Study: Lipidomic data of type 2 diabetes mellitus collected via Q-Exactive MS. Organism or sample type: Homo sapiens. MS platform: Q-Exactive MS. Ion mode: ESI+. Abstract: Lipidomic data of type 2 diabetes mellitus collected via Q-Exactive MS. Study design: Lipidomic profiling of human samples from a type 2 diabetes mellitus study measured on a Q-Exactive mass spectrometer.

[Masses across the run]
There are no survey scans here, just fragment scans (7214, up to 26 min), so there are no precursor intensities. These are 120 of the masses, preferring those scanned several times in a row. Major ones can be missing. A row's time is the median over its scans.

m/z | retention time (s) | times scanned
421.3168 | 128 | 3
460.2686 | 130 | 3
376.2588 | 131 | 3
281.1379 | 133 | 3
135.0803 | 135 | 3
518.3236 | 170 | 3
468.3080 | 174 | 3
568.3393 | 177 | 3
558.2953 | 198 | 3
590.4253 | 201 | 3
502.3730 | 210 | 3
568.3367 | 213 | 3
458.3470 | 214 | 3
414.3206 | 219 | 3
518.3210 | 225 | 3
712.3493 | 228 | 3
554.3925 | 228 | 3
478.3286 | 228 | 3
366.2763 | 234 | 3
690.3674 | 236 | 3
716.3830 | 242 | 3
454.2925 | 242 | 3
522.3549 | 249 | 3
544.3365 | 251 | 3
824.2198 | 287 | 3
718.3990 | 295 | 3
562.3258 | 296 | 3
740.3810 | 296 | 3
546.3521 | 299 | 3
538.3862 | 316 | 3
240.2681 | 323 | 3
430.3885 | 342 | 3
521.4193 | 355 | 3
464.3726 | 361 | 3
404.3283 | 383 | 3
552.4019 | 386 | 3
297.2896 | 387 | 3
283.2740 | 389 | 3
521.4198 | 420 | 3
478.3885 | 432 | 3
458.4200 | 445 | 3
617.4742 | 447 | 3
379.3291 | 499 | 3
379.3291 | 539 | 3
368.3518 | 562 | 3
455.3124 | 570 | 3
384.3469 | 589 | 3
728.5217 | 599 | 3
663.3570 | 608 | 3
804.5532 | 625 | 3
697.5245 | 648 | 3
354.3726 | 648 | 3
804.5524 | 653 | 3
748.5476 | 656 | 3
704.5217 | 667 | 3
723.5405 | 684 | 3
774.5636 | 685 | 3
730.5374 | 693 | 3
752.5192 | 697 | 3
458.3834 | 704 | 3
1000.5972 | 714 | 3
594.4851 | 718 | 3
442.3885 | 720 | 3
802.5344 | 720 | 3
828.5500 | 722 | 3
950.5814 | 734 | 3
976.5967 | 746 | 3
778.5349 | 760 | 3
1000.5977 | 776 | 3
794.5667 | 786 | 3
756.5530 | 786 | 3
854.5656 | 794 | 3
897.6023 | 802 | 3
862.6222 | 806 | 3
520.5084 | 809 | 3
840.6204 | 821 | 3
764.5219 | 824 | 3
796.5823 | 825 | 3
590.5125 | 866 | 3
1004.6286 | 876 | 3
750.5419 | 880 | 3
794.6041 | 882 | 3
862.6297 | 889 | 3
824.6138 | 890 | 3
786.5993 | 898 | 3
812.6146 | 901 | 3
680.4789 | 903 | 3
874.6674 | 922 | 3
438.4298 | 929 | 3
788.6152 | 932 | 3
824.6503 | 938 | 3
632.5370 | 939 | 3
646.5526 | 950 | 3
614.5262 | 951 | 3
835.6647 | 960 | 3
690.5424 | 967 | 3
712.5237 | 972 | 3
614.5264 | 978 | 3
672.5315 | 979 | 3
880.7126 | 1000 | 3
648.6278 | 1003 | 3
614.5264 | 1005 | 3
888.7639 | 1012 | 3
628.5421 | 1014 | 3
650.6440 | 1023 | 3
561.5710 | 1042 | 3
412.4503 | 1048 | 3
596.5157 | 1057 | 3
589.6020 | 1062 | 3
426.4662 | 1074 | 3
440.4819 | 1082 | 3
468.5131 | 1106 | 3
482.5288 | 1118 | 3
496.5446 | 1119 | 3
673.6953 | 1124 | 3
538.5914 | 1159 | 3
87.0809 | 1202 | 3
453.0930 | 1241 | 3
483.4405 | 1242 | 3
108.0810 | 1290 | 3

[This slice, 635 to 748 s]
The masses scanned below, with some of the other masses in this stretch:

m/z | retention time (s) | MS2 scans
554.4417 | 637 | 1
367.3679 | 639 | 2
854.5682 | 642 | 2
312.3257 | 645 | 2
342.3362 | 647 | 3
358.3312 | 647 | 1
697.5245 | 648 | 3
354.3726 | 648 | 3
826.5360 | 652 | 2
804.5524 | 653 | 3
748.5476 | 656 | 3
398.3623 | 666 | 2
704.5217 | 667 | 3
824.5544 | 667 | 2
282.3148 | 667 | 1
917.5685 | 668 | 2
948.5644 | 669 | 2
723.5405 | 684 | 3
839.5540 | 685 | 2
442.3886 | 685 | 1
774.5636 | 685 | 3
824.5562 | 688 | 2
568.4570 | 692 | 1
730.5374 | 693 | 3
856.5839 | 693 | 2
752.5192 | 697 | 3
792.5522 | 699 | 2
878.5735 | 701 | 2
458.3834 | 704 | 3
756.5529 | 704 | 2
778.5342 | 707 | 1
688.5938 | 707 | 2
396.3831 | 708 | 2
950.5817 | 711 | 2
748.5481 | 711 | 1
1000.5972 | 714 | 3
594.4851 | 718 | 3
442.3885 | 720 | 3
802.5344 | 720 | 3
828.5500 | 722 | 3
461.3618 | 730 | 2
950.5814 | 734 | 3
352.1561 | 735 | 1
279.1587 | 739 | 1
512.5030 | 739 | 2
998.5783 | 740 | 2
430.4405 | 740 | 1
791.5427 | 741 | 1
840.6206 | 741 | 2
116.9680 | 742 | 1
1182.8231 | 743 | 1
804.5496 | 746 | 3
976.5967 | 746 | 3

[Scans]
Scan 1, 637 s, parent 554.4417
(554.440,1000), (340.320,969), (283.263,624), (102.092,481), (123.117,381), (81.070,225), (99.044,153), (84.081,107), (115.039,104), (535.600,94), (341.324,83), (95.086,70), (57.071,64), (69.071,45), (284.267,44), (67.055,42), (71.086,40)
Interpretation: Ion formula C32H60NO6+; adduct and structure open. Class: Fatty Acyls.
Assigned peaks: 57.071 = C4H9+; 67.055 = C5H7+; 69.071 = C5H9+; 71.086 = C5H11+; 81.070 = C6H9+; 84.081 = C5H10N+; 95.086 = C7H11+; 99.044 = C5H7O2+; 102.092 = C5H12NO+; 115.039 = C5H7O3+; 123.117 = C9H15+; 283.263 = C18H35O2+; 340.320 = C21H42NO2+; 554.440 = precursor

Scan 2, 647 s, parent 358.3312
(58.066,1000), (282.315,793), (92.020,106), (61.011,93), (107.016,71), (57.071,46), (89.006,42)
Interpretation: Ion formula C21H44NO3+; adduct and structure open.
Assigned peaks: 57.071 = C4H9+; 58.066 = C3H8N+; 282.315 = C19H40N+ loss of C2H4O3

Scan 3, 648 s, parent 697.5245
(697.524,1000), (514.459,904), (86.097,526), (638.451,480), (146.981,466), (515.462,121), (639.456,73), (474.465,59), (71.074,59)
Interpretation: Ion formula C37H75N2NaO6P+; adduct and structure open. Class: Sphingolipids.
Assigned peaks: 86.097 = C5H12N+; 146.981 = C2H5NaO4P+; 474.465 = C30H61NNaO+; 514.459 = C32H61NNaO2+; 638.451 = C34H66NNaO6P+ loss of C3H9N; 697.524 = precursor

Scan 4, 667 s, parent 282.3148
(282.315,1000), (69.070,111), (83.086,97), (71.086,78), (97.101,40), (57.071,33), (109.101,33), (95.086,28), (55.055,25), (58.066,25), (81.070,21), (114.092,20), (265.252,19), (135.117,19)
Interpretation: Ion formula C19H40N+; adduct and structure open.
Assigned peaks: 55.055 = C4H7+; 57.071 = C4H9+; 58.066 = C3H8N+; 69.070 = C5H9+; 71.086 = C5H11+; 81.070 = C6H9+; 83.086 = C6H11+; 95.086 = C7H11+; 97.101 = C7H13+; 109.101 = C8H13+; 282.315 = precursor

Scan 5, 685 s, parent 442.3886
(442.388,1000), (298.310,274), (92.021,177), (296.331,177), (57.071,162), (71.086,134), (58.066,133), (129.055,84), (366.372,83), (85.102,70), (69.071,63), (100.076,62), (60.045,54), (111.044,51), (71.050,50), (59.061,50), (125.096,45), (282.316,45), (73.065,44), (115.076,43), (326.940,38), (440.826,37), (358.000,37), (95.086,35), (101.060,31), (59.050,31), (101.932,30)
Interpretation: Best ion formula, uncertain: C26H52NO4+.
Chance of each structure for C26H48O4 [M+NH4]+: DINCH, CC(C)CCCCCCOC(=O)C1CCCCC1C(=O)OCCCCCCC(C)C 26%; something else 74%
Assigned peaks: 57.071 = C4H9+; 58.066 = C3H8N+; 59.050 = C3H7O+; 60.045 = C2H6NO+; 69.071 = C5H9+; 71.050 = C4H7O+; 71.086 = C5H11+; 73.065 = C4H9O+; 85.102 = C6H13+; 95.086 = C7H11+; 100.076 = C5H10NO+; 101.060 = C5H9O2+; 111.044 = C6H7O2+; 115.076 = C6H11O2+; 125.096 = C8H13O+; 129.055 = C6H9O3+; 282.316 = C19H40N+; 296.331 = C20H42N+; 298.310 = C19H40NO+; 366.372 = C24H48NO+ loss of C2H4O3; 442.388 = precursor

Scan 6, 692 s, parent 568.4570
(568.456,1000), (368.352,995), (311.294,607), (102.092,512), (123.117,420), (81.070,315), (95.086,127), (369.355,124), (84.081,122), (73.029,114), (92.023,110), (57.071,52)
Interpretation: Ion C33H62NO6+, likely [M+H]+ of C33H61NO6; structure open. Class: Fatty Acyls.
Chance of each structure for C33H61NO6 [M+H]+: CCCCCCCCCCCCCCCCCC(=O)OCCN1C(C)(C)CC(OC(=O)CCC(=O)O)CC1(C)C (in silico) 22%; something else 78%
Assigned peaks: 57.071 = C4H9+; 73.029 = C3H5O2+; 81.070 = C6H9+; 84.081 = C5H10N+; 95.086 = C7H11+; 102.092 = C5H12NO+; 123.117 = C9H15+; 311.294 = C20H39O2+; 368.352 = C23H46NO2+; 568.456 = precursor

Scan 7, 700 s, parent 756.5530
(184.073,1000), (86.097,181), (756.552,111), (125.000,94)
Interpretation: Fragments are those of a phosphatidylcholine. Mass fits PC 34:3, C42H78NO8P, as [M+H]+.
Assigned peaks: 86.097 = C5H12N+; 125.000 = C2H6O4P+; 184.073 = C5H15NO4P+; 756.552 = precursor

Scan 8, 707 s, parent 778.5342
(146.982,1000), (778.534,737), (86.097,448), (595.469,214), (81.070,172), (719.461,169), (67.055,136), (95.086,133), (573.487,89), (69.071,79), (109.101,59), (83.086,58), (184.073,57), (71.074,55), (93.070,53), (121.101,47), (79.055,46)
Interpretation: Appears at about the same time as scan 7, and together they fit one molecule, C42H78NO8P, as [M+H]+ there and [M+Na]+ here. That would make the ion C42H78NNaO8P+.
Assigned peaks: 67.055 = C5H7+; 69.071 = C5H9+; 79.055 = C6H7+; 81.070 = C6H9+; 83.086 = C6H11+; 86.097 = C5H12N+; 93.070 = C7H9+; 95.086 = C7H11+; 109.101 = C8H13+; 121.101 = C9H13+; 146.982 = C2H5NaO4P+; 719.461 = C39H69NaO8P+ loss of C3H9N; 778.534 = precursor

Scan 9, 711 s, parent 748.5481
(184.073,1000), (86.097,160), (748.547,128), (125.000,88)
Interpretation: Probably PC 32:1;O, C40H78NO9P, as [M+H]+.
Assigned peaks: 86.097 = C5H12N+; 125.000 = C2H6O4P+; 184.073 = C5H15NO4P+; 748.547 = precursor

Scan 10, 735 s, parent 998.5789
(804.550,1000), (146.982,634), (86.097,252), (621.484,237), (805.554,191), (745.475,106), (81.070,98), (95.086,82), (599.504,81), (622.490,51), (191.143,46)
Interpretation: Fragments with one fitting formula: 95.086 C7H11+, 86.097 C5H12N+, 81.070 C6H9+. No confident formula. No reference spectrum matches.

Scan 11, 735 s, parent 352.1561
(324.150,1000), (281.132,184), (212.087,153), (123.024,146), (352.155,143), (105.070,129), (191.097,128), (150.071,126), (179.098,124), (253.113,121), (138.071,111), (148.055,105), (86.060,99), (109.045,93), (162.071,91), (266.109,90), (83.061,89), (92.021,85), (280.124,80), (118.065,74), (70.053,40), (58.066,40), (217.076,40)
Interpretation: Fragments with one fitting formula: 118.065 C8H8N+, 105.070 C8H9+, 86.060 C4H8NO+, 83.061 C4H7N2+. No confident formula. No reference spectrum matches.

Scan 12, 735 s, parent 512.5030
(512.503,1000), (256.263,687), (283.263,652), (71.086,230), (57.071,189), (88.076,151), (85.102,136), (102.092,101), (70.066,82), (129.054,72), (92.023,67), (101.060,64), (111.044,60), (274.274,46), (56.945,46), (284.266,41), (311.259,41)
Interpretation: Ion formula C32H66NO3+; adduct and structure open. Class: Fatty Acyls.
Assigned peaks: 57.071 = C4H9+; 71.086 = C5H11+; 85.102 = C6H13+; 101.060 = C5H9O2+; 111.044 = C6H7O2+; 129.054 = C6H9O3+; 274.274 = C16H36NO2+; 283.263 = C18H35O2+; 512.503 = precursor

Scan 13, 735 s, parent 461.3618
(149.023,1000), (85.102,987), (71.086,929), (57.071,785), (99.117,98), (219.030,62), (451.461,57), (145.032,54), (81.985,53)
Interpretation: [M+H]+ of C29H48O4; a weak lead is CC(C)CCCCCCCCOC(=O)c1ccccc1C(=O)OCCCCCCCC(C)C or something close to it. Class: Benzene and substituted derivatives.
Chance of each structure for C29H48O4 [M+H]+: CC(C)CCCCCCCCOC(=O)c1ccccc1C(=O)OCCCCCCCC(C)C 16%; 1-O-decyl 2-O-undecyl benzene-1,2-dicarboxylate, CCCCCCCCCCCOC(=O)c1ccccc1C(=O)OCCCCCCCCCC 8%; CC(C)CCCCCCCCCCOC(=O)c1ccccc1C(=O)OCCCCCC(C)C 5%; 1-O-decyl 2-O-(9-methyldecyl) benzene-1,2-dicarboxylate, CCCCCCCCCCOC(=O)c1ccccc1C(=O)OCCCCCCCCC(C)C 4%; 2-O-(8-methylnonyl) 1-O-undecyl benzene-1,2-dicarboxylate, CCCCCCCCCCCOC(=O)c1ccccc1C(=O)OCCCCCCCC(C)C 3%; something else 64%
Assigned peaks: 57.071 = C4H9+; 71.086 = C5H11+; 85.102 = C6H13+; 99.117 = C7H15+; 149.023 = C8H5O3+

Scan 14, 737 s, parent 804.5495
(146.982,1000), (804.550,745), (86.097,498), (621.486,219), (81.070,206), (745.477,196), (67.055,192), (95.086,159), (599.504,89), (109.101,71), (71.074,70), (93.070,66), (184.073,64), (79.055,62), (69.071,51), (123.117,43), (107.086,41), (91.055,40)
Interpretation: Ion formula C44H80NNaO8P+; adduct and structure open. Class: Glycerophospholipids.
Assigned peaks: 67.055 = C5H7+; 69.071 = C5H9+; 79.055 = C6H7+; 81.070 = C6H9+; 86.097 = C5H12N+; 91.055 = C7H7+; 93.070 = C7H9+; 95.086 = C7H11+; 107.086 = C8H11+; 109.101 = C8H13+; 123.117 = C9H15+; 146.982 = C2H5NaO4P+; 745.477 = C41H71NaO8P+ loss of C3H9N; 804.550 = precursor

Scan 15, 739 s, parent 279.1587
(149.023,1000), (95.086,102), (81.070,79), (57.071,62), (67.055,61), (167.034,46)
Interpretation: [M+H]+ of C16H22O4; a weak lead is Dibutyl phthalate, CCCCOC(=O)c1ccccc1C(=O)OCCCC or something close to it. Class: Benzene and substituted derivatives.
Assigned peaks: 57.071 = C4H9+; 67.055 = C5H7+; 81.070 = C6H9+; 95.086 = C7H11+; 149.023 = C8H5O3+; 167.034 = C8H7O4+

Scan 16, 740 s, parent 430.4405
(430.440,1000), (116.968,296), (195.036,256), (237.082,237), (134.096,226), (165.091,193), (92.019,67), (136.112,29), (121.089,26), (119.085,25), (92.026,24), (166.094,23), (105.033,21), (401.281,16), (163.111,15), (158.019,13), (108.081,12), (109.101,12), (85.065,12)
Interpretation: Fragments with one fitting formula: 136.112 C9H14N+, 134.096 C9H12N+, 119.085 C9H11+. No confident formula. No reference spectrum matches.

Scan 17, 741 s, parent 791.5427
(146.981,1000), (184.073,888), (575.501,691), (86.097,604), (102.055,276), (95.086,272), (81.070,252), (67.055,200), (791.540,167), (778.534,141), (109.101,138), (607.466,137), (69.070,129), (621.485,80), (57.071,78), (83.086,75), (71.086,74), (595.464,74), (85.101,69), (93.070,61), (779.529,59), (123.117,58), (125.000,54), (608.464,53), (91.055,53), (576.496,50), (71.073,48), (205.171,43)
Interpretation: Best ion formula, uncertain: C45H77NO8P+. What was isolated is the M+1 isotope of that ion.

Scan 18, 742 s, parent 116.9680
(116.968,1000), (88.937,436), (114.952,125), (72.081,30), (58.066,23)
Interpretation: Likely inorganic or metal-containing ion.

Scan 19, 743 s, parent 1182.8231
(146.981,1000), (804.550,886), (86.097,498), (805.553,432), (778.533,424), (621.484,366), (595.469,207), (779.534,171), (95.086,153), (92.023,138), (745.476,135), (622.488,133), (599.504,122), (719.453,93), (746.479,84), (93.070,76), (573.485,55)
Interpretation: Fragments with one fitting formula: 95.086 C7H11+, 93.070 C7H9+, 86.097 C5H12N+. No confident formula. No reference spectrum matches.

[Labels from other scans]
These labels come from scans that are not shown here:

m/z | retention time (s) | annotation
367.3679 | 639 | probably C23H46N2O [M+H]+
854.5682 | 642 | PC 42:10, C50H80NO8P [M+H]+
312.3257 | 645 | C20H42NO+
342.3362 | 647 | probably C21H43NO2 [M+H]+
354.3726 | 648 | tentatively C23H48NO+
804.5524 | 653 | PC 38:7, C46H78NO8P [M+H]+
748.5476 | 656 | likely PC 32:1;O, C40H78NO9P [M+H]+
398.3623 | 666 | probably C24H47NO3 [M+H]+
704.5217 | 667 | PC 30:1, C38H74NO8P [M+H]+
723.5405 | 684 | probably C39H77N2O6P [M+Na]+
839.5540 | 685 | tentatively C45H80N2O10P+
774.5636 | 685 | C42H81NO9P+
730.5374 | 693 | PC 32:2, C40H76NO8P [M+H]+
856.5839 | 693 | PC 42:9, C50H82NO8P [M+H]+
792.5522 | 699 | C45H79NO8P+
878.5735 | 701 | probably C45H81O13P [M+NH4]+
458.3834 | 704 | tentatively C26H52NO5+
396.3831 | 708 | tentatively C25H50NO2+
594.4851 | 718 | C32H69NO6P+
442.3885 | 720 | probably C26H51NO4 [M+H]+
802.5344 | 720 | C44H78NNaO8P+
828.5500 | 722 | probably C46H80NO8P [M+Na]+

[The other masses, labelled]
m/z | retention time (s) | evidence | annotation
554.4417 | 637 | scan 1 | C32H60NO6+
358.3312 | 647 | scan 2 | C21H44NO3+
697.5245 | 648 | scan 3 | C37H75N2NaO6P+
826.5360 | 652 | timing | probably [M+Na]+ of the molecule that gives 804.5524 (PC 38:7)
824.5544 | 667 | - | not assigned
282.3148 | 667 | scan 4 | C19H40N+
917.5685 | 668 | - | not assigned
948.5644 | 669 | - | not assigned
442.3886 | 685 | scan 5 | tentatively C26H52NO4+
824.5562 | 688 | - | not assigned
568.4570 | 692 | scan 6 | probably C33H61NO6 [M+H]+
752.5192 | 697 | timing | probably [M+Na]+ of the molecule that gives 730.5374 (PC 32:2)
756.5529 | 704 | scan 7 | PC 34:3, C42H78NO8P [M+H]+
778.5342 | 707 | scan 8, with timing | probably [M+Na]+ of the molecule that gives 756.5529 (PC 34:3)
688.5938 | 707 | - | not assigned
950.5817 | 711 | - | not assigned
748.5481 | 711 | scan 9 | likely PC 32:1;O, C40H78NO9P [M+H]+
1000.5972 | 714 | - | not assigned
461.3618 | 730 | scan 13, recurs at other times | tentatively CC(C)CCCCCCCCOC(=O)c1ccccc1C(=O)OCCCCCCCC(C)C or an isomer, C29H48O4 [M+H]+, usually a lab contaminant (perhaps background, or a peak's tail)
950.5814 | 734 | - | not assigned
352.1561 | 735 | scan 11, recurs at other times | not assigned (perhaps background, or a peak's tail)
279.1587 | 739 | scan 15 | tentatively Dibutyl phthalate or an isomer, C16H22O4 [M+H]+, usually a lab contaminant
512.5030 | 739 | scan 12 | C32H66NO3+
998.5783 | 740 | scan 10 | not assigned
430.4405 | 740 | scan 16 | not assigned
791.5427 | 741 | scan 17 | perhaps an isotope peak of C45H77NO8P+
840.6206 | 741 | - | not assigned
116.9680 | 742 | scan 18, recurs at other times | probably an inorganic or metal-containing ion (perhaps background, or a peak's tail)
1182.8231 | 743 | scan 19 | not assigned
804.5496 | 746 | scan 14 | C44H80NNaO8P+
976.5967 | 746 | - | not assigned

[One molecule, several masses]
- At 653 s, 2 masses probably come from one molecule, PC 38:7 (C46H78NO8P): 804.5524 [M+H]+ and 826.5360 [M+Na]+.
- At 693 s, 2 masses probably come from one molecule, PC 32:2 (C40H76NO8P): 730.5374 [M+H]+ and 752.5192 [M+Na]+.
- At 704 s, 2 masses probably come from one molecule, PC 34:3 (C42H78NO8P): 756.5529 [M+H]+ and 778.5342 [M+Na]+.